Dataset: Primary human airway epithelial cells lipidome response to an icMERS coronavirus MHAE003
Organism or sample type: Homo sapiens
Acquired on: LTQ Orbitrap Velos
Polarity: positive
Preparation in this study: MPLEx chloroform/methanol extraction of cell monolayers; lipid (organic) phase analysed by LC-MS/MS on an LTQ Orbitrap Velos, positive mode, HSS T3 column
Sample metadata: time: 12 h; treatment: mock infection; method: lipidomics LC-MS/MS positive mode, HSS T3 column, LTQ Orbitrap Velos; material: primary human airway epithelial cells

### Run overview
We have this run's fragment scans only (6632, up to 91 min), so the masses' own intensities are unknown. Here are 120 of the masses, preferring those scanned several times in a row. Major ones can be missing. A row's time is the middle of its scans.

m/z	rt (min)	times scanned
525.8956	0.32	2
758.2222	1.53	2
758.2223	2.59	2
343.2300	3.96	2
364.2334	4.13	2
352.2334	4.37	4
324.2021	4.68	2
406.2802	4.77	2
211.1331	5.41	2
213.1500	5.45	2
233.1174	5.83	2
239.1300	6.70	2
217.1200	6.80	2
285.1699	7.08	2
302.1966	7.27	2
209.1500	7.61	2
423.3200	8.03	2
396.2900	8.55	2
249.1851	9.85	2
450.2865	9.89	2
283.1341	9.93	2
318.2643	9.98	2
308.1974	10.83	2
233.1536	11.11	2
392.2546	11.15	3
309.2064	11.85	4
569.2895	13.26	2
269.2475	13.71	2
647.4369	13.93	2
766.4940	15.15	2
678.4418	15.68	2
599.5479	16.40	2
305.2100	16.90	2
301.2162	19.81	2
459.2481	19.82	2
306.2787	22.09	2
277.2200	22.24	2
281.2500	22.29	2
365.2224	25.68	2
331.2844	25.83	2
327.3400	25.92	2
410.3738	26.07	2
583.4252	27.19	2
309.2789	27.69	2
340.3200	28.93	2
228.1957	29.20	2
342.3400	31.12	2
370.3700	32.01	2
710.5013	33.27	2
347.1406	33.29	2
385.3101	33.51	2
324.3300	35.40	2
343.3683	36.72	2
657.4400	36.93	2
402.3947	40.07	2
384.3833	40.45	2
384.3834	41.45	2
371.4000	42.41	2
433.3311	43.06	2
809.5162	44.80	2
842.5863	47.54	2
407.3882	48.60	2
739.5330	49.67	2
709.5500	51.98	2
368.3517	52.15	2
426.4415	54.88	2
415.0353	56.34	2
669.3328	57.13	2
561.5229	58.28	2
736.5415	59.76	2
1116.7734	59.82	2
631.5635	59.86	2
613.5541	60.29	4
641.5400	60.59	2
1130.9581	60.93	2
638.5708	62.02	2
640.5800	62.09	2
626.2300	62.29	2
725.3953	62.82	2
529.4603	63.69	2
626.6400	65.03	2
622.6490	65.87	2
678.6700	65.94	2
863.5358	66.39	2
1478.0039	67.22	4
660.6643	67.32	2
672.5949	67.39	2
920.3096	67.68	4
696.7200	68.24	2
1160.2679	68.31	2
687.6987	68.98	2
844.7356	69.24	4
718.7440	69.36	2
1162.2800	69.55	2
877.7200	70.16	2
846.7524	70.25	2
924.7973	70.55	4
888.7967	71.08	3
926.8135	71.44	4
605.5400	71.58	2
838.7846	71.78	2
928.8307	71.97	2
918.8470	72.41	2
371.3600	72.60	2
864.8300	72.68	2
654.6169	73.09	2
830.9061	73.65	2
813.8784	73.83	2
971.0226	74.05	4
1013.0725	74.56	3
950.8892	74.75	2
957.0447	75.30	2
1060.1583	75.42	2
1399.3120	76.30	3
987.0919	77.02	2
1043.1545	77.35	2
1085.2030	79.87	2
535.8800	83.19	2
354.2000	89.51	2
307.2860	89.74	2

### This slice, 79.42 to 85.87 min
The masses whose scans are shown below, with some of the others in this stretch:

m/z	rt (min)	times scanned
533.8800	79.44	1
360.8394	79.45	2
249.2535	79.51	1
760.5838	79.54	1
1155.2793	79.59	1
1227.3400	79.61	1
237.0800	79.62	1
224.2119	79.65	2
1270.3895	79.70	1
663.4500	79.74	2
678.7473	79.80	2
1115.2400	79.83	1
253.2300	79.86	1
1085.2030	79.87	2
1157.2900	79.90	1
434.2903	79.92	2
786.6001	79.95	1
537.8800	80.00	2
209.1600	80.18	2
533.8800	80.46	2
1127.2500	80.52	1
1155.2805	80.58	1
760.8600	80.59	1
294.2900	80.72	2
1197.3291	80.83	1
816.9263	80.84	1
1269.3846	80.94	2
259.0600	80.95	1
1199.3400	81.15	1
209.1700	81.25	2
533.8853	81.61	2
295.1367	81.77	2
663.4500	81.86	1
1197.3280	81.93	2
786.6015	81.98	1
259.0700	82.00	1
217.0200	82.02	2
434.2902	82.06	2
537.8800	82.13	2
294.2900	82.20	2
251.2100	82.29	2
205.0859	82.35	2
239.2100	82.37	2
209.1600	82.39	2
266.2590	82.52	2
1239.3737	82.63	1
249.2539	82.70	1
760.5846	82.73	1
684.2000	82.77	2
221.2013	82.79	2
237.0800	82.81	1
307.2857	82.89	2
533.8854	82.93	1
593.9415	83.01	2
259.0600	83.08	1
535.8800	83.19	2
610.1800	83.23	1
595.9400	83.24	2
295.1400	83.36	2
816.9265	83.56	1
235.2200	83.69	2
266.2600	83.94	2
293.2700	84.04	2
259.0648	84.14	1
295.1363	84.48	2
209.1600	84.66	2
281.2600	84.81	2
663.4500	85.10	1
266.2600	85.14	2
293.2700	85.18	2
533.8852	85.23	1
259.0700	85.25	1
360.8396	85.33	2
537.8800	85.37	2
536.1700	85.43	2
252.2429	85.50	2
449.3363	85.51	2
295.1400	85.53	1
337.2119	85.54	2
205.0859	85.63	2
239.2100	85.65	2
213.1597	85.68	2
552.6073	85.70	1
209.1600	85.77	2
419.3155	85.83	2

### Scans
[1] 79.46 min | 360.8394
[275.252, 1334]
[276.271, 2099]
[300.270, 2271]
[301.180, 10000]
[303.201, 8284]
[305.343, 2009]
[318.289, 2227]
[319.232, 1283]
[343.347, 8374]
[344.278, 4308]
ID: Likely inorganic or metal-containing ion. A better scan would help confirm this. Confidence 0.78.

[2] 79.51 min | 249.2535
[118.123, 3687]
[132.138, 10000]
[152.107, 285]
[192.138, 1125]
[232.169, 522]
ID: Fragments with one fitting formula: 132.138 C7H18NO+, 118.123 C6H16NO+.

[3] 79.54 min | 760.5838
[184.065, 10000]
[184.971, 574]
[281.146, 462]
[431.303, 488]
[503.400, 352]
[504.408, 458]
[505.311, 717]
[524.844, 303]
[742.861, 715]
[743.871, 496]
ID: The ion is C42H83NO8P+. Confidence 0.90. Likely class: Glycerophospholipids.

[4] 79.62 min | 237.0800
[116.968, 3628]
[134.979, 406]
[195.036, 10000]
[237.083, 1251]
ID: Likely inorganic or metal-containing ion. Confidence 0.93.

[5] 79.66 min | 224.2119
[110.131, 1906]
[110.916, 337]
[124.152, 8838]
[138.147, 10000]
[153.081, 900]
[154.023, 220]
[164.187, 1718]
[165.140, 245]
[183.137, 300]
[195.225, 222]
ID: The ion is C13H26N3+. A better scan would help confirm this. Much of the strong signal is not assigned to this ion.

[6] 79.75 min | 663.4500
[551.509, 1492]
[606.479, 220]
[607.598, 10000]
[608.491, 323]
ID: The ion is C42H64O4P+. A better scan would help confirm this. Much of the strong signal is not assigned to this ion.

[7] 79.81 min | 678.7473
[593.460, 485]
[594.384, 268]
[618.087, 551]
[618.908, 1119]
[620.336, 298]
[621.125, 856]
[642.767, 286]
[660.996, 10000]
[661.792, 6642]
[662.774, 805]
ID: Likely inorganic or metal-containing ion. A better scan would help confirm this. Confidence 0.71.

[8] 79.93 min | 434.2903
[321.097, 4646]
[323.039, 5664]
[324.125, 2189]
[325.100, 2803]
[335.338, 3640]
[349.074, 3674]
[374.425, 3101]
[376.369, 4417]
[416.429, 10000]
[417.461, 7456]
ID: Ion formula probably C25H40NO5+. A better scan would help confirm this. Much of the strong signal is not assigned to this ion.

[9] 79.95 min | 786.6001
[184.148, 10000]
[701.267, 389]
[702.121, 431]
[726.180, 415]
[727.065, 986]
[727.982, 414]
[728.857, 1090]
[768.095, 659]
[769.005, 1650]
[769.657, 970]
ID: Ion formula probably C44H85NO8P+. Much of the strong signal is not assigned to this ion.

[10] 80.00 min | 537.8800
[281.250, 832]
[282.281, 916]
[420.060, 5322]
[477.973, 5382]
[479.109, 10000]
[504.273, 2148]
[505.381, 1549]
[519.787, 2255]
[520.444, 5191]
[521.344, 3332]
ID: Likely inorganic or metal-containing ion. A better scan would help confirm this. Confidence 0.78.

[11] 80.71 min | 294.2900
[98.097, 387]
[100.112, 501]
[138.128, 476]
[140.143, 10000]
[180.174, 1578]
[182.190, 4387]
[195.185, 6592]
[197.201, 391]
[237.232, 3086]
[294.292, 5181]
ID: C18H36N3+; most likely C18H35N3 as [M+H]+. No structure assigned. Confidence 0.87.
Peak formulas, by exact mass:
  100.112 C6H14N+
  138.128 C9H16N+
  140.143 C9H18N+
  180.174 C12H22N+
  182.190 C12H24N+
  195.185 C12H23N2+ (C6H13N lost)
  237.232 C15H29N2+ (C3H7N lost)
  294.292 precursor

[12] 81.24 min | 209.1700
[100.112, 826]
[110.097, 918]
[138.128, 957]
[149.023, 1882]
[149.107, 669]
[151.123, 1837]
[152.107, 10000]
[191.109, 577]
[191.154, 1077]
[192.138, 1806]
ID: Not annotated.

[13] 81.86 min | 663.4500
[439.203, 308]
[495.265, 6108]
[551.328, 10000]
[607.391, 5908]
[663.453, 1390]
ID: [M+H]+ of C42H63O4P, probably Tris(2,4-di-tert-butylphenyl)phosphate, CC(C)(C)c1ccc(OP(=O)(Oc2ccc(C(C)(C)C)cc2C(C)(C)C)Oc2ccc(C(C)(C)C)cc2C(C)(C)C)c(C(C)(C)C)c1. Confidence 0.80. Likely class: Organic phosphoric acids and derivatives.
Peak formulas, by exact mass:
  495.265 C30H40O4P+
  551.328 C34H48O4P+
  607.391 C38H56O4P+ (C4H8 lost)
  663.453 precursor
Possible structures for C42H63O4P [M+H]+ (probability):
  Tris(2,4-di-tert-butylphenyl)phosphate, CC(C)(C)c1ccc(OP(=O)(Oc2ccc(C(C)(C)C)cc2C(C)(C)C)Oc2ccc(C(C)(C)C)cc2C(C)(C)C)c(C(C)(C)C)c1: 0.80
  tris(3,5-ditert-butylphenyl) phosphate, CC(C)(C)c1cc(OP(=O)(Oc2cc(C(C)(C)C)cc(C(C)(C)C)c2)Oc2cc(C(C)(C)C)cc(C(C)(C)C)c2)cc(C(C)(C)C)c1: 0.04
  something else: 0.16

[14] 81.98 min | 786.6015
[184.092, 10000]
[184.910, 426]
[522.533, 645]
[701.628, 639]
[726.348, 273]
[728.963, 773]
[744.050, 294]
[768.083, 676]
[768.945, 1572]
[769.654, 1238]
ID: Ion formula probably C44H85NO8P+. A better scan would help confirm this. Much of the strong signal is not assigned to this ion.

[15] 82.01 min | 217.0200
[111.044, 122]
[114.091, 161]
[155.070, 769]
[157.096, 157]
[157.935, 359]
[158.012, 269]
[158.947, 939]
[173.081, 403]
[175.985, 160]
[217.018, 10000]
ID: Unknown.

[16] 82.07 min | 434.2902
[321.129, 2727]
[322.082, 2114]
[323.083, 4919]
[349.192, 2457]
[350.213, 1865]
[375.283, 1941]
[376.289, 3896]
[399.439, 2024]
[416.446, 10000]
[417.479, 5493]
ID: Ion formula probably C25H40NO5+. Much of the strong signal is not assigned to this ion.

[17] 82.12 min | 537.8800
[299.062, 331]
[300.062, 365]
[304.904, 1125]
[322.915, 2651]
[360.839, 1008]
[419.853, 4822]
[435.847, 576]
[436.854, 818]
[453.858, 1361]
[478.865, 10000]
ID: Likely inorganic or metal-containing ion. Confidence 0.80.

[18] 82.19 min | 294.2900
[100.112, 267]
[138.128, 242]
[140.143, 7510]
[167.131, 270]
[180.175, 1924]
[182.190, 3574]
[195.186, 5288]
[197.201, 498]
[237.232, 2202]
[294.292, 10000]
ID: C18H36N3+; most likely C18H35N3 as [M+H]+. No structure assigned. Confidence 0.87.
Peak formulas, by exact mass:
  140.143 C9H18N+
  180.175 C12H22N+
  182.190 C12H24N+
  195.186 C12H23N2+ (C6H13N lost)
  197.201 C12H25N2+ (C6H11N lost)
  237.232 C15H29N2+ (C3H7N lost)
  294.292 precursor

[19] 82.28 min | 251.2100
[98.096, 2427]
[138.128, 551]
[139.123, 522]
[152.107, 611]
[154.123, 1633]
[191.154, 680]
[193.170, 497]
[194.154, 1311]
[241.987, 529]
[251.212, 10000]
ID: Ranked ion formulas (unconfirmed): C15H27N2O+ 0.87. The first would be C15H26N2O as [M+H]+. If C15H27N2O+: fragments: 194.154 C12H20NO+, 193.170 C12H21N2+, 191.154 C12H19N2+, 154.123 C9H16NO+, 152.107 C9H14NO+, 139.123 C8H15N2+, 138.128 C9H16N+, 98.096 C6H12N+.

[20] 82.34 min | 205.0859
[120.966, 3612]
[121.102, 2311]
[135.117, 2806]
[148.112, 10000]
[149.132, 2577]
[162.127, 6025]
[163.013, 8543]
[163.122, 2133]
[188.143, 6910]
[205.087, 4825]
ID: Fragments with one fitting formula: 121.102 C9H13+.

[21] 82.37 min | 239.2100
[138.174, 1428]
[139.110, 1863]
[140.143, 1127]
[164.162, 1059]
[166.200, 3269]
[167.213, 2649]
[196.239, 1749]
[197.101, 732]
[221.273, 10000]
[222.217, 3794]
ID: The ion is C14H27N2O+. A better scan would help confirm this. Much of the strong signal is not assigned to this ion.

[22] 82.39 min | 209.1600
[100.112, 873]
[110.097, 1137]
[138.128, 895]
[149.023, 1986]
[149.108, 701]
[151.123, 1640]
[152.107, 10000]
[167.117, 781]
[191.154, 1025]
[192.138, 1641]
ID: Unknown.

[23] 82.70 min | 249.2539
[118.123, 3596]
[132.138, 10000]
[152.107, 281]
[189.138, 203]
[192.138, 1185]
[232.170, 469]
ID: Fragments with one fitting formula: 132.138 C7H18NO+, 118.123 C6H16NO+.

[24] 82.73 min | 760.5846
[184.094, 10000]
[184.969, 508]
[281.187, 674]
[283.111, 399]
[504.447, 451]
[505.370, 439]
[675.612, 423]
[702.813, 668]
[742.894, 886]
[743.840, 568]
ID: Ion formula probably C42H83NO8P+.

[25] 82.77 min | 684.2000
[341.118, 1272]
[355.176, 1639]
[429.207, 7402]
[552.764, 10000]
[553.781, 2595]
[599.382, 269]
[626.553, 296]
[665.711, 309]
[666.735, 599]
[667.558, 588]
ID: Likely siloxane background ion. A better scan would help confirm this. Confidence 0.93.

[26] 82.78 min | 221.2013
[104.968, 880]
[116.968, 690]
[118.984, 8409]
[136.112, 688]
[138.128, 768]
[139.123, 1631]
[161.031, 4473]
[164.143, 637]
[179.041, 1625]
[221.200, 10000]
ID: Ion formula probably C14H25N2+. This ion alone may not settle the call.

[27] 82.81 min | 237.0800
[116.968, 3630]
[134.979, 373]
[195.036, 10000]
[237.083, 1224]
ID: Likely inorganic or metal-containing ion. Confidence 0.93.

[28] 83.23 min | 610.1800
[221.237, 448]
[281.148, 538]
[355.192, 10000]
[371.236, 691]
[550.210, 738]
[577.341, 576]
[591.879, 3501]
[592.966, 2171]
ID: Likely siloxane background ion. A better scan would help confirm this. Confidence 0.74.

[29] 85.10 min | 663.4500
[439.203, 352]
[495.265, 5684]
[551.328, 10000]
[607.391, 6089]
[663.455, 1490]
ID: Tris(2,4-di-tert-butylphenyl)phosphate, CC(C)(C)c1ccc(OP(=O)(Oc2ccc(C(C)(C)C)cc2C(C)(C)C)Oc2ccc(C(C)(C)C)cc2C(C)(C)C)c(C(C)(C)C)c1 or a close isomer (C42H63O4P, [M+H]+). Confidence 0.94. Likely class: Organic phosphoric acids and derivatives.
Peak formulas, by exact mass:
  495.265 C30H40O4P+
  551.328 C34H48O4P+
  607.391 C38H56O4P+ (C4H8 lost)
  663.455 precursor
Possible structures for C42H63O4P [M+H]+ (probability):
  Tris(2,4-di-tert-butylphenyl)phosphate, CC(C)(C)c1ccc(OP(=O)(Oc2ccc(C(C)(C)C)cc2C(C)(C)C)Oc2ccc(C(C)(C)C)cc2C(C)(C)C)c(C(C)(C)C)c1: 0.47
  something else: 0.53

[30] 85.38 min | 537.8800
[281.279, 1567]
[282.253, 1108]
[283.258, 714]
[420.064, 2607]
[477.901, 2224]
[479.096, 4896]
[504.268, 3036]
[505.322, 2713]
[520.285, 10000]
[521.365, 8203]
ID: Likely inorganic or metal-containing ion. A better scan would help confirm this. Confidence 0.78.

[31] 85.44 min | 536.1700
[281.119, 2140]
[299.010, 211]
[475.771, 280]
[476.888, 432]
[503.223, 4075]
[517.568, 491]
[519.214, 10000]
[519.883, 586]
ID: Likely siloxane background ion. A better scan would help confirm this. Confidence 0.93.

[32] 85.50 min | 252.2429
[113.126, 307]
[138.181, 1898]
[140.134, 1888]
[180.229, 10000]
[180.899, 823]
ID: The ion is C15H30N3+. A better scan would help confirm this. Much of the strong signal is not assigned to this ion.

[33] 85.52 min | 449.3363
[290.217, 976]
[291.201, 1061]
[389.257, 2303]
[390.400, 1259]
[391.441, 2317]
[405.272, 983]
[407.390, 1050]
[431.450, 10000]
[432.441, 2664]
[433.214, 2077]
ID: Ion formula probably C26H45N2O4+. A better scan would help confirm this.

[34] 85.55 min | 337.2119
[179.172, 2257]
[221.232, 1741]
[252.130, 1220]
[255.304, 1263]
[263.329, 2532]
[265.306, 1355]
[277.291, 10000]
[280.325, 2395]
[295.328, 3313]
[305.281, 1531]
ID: Ion formula probably C18H29N2O4+. A better scan would help confirm this. Much of the strong signal is not assigned to this ion.

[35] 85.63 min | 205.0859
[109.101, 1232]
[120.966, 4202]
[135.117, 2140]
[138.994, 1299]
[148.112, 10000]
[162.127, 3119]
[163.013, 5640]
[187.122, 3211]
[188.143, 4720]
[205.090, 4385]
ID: Not annotated.

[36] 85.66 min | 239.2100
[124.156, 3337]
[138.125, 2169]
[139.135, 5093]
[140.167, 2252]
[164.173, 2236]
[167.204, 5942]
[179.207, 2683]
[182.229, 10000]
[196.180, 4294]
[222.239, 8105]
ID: The ion is C14H27N2O+. A better scan would help confirm this. Much of the strong signal is not assigned to this ion.

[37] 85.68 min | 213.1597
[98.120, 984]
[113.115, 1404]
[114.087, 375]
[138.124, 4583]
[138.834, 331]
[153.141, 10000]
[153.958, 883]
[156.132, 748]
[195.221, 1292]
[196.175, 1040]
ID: Ion formula probably C11H21N2O2+. Much of the strong signal is not assigned to this ion.

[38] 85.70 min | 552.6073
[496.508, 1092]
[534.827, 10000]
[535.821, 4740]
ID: Ion formula probably C37H78NO+.

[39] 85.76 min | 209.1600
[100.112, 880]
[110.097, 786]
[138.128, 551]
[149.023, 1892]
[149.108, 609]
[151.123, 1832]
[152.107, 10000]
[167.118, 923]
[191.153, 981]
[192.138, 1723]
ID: No annotation.

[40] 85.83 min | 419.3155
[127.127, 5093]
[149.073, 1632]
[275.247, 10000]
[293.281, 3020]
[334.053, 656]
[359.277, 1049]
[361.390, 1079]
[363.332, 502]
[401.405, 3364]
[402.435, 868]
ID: Ion formula probably C26H43O4+. A better scan would help confirm this. Much of the strong signal is not assigned to this ion.

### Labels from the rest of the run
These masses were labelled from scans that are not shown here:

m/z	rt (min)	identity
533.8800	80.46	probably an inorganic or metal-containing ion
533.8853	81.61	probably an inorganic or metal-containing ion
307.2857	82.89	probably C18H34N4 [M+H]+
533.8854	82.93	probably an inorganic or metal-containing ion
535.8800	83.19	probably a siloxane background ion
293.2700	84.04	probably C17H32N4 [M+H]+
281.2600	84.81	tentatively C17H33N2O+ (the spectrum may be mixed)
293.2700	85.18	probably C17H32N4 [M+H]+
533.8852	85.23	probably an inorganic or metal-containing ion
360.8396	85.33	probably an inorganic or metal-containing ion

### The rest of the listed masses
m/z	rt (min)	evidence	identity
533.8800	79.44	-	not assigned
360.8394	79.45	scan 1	probably an inorganic or metal-containing ion
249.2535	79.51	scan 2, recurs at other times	not assigned (perhaps background, or a peak's tail)
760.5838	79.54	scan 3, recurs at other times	C42H83NO8P+ (perhaps background, or a peak's tail)
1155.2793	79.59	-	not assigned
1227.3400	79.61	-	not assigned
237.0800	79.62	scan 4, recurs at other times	probably an inorganic or metal-containing ion (perhaps background, or a peak's tail)
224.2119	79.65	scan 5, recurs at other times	probably C13H26N3+ (the spectrum may be mixed) (perhaps background, or a peak's tail)
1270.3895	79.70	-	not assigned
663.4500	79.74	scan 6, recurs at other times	probably C42H64O4P+ (the spectrum may be mixed) (perhaps background, or a peak's tail)
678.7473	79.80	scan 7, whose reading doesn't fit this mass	not assigned
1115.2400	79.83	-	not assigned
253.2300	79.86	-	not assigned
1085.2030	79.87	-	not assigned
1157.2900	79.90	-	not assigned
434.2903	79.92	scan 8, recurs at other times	tentatively C25H40NO5+ (the spectrum may be mixed) (perhaps background, or a peak's tail)
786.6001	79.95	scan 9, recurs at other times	tentatively C44H85NO8P+ (the spectrum may be mixed) (perhaps background, or a peak's tail)
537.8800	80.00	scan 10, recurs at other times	probably an inorganic or metal-containing ion (perhaps background, or a peak's tail)
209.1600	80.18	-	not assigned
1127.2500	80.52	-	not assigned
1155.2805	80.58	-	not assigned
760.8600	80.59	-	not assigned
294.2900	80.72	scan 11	probably C18H35N3 [M+H]+
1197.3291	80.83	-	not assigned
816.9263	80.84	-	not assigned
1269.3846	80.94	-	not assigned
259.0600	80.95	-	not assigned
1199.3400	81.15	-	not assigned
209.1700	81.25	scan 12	not assigned
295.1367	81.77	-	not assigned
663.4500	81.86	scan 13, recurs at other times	likely Tris(2,4-di-tert-butylphenyl)phosphate, C42H63O4P [M+H]+, usually a lab contaminant (perhaps background, or a peak's tail)
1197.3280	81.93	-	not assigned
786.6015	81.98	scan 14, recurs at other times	tentatively C44H85NO8P+ (the spectrum may be mixed) (perhaps background, or a peak's tail)
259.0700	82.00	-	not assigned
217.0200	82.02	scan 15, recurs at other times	not assigned (perhaps background, or a peak's tail)
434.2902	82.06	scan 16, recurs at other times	tentatively C25H40NO5+ (the spectrum may be mixed) (perhaps background, or a peak's tail)
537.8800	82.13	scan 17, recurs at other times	probably an inorganic or metal-containing ion (perhaps background, or a peak's tail)
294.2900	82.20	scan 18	probably C18H35N3 [M+H]+
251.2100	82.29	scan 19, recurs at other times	not assigned (perhaps background, or a peak's tail)
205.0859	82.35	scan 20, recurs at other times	not assigned (perhaps background, or a peak's tail)
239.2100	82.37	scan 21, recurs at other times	probably C14H27N2O+ (the spectrum may be mixed) (perhaps background, or a peak's tail)
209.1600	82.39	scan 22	not assigned
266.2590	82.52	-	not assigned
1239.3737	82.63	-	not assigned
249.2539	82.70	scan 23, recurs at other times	not assigned (perhaps background, or a peak's tail)
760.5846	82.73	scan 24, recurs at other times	tentatively C42H83NO8P+ (perhaps background, or a peak's tail)
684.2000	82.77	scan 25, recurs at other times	probably a siloxane background ion (perhaps background, or a peak's tail)
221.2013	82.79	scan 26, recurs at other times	tentatively C14H25N2+ (perhaps background, or a peak's tail)
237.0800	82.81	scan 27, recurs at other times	probably an inorganic or metal-containing ion (perhaps background, or a peak's tail)
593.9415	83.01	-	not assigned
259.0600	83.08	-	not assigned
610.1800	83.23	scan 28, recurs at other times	probably a siloxane background ion (perhaps background, or a peak's tail)
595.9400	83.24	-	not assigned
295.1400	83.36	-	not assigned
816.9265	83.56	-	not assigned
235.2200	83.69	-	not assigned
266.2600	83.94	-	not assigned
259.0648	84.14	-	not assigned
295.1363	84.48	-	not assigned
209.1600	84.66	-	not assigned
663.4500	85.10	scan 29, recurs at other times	Tris(2,4-di-tert-butylphenyl)phosphate or an isomer, C42H63O4P [M+H]+, usually a lab contaminant (perhaps background, or a peak's tail)
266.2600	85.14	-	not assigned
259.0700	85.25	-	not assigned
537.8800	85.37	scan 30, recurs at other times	probably an inorganic or metal-containing ion (perhaps background, or a peak's tail)
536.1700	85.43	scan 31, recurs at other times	probably a siloxane background ion (perhaps background, or a peak's tail)
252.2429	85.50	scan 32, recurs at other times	probably C15H30N3+ (the spectrum may be mixed) (perhaps background, or a peak's tail)
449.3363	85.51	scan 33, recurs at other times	tentatively C26H45N2O4+ (perhaps background, or a peak's tail)
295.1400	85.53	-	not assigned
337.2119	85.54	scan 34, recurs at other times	tentatively C18H29N2O4+ (the spectrum may be mixed) (perhaps background, or a peak's tail)
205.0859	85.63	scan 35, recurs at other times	not assigned (perhaps background, or a peak's tail)
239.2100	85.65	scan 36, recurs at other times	probably C14H27N2O+ (the spectrum may be mixed) (perhaps background, or a peak's tail)
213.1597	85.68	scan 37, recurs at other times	tentatively C11H21N2O2+ (the spectrum may be mixed) (perhaps background, or a peak's tail)
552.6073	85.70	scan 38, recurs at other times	tentatively C37H78NO+ (perhaps background, or a peak's tail)
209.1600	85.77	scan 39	not assigned
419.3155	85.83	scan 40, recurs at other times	tentatively C26H43O4+ (the spectrum may be mixed) (perhaps background, or a peak's tail)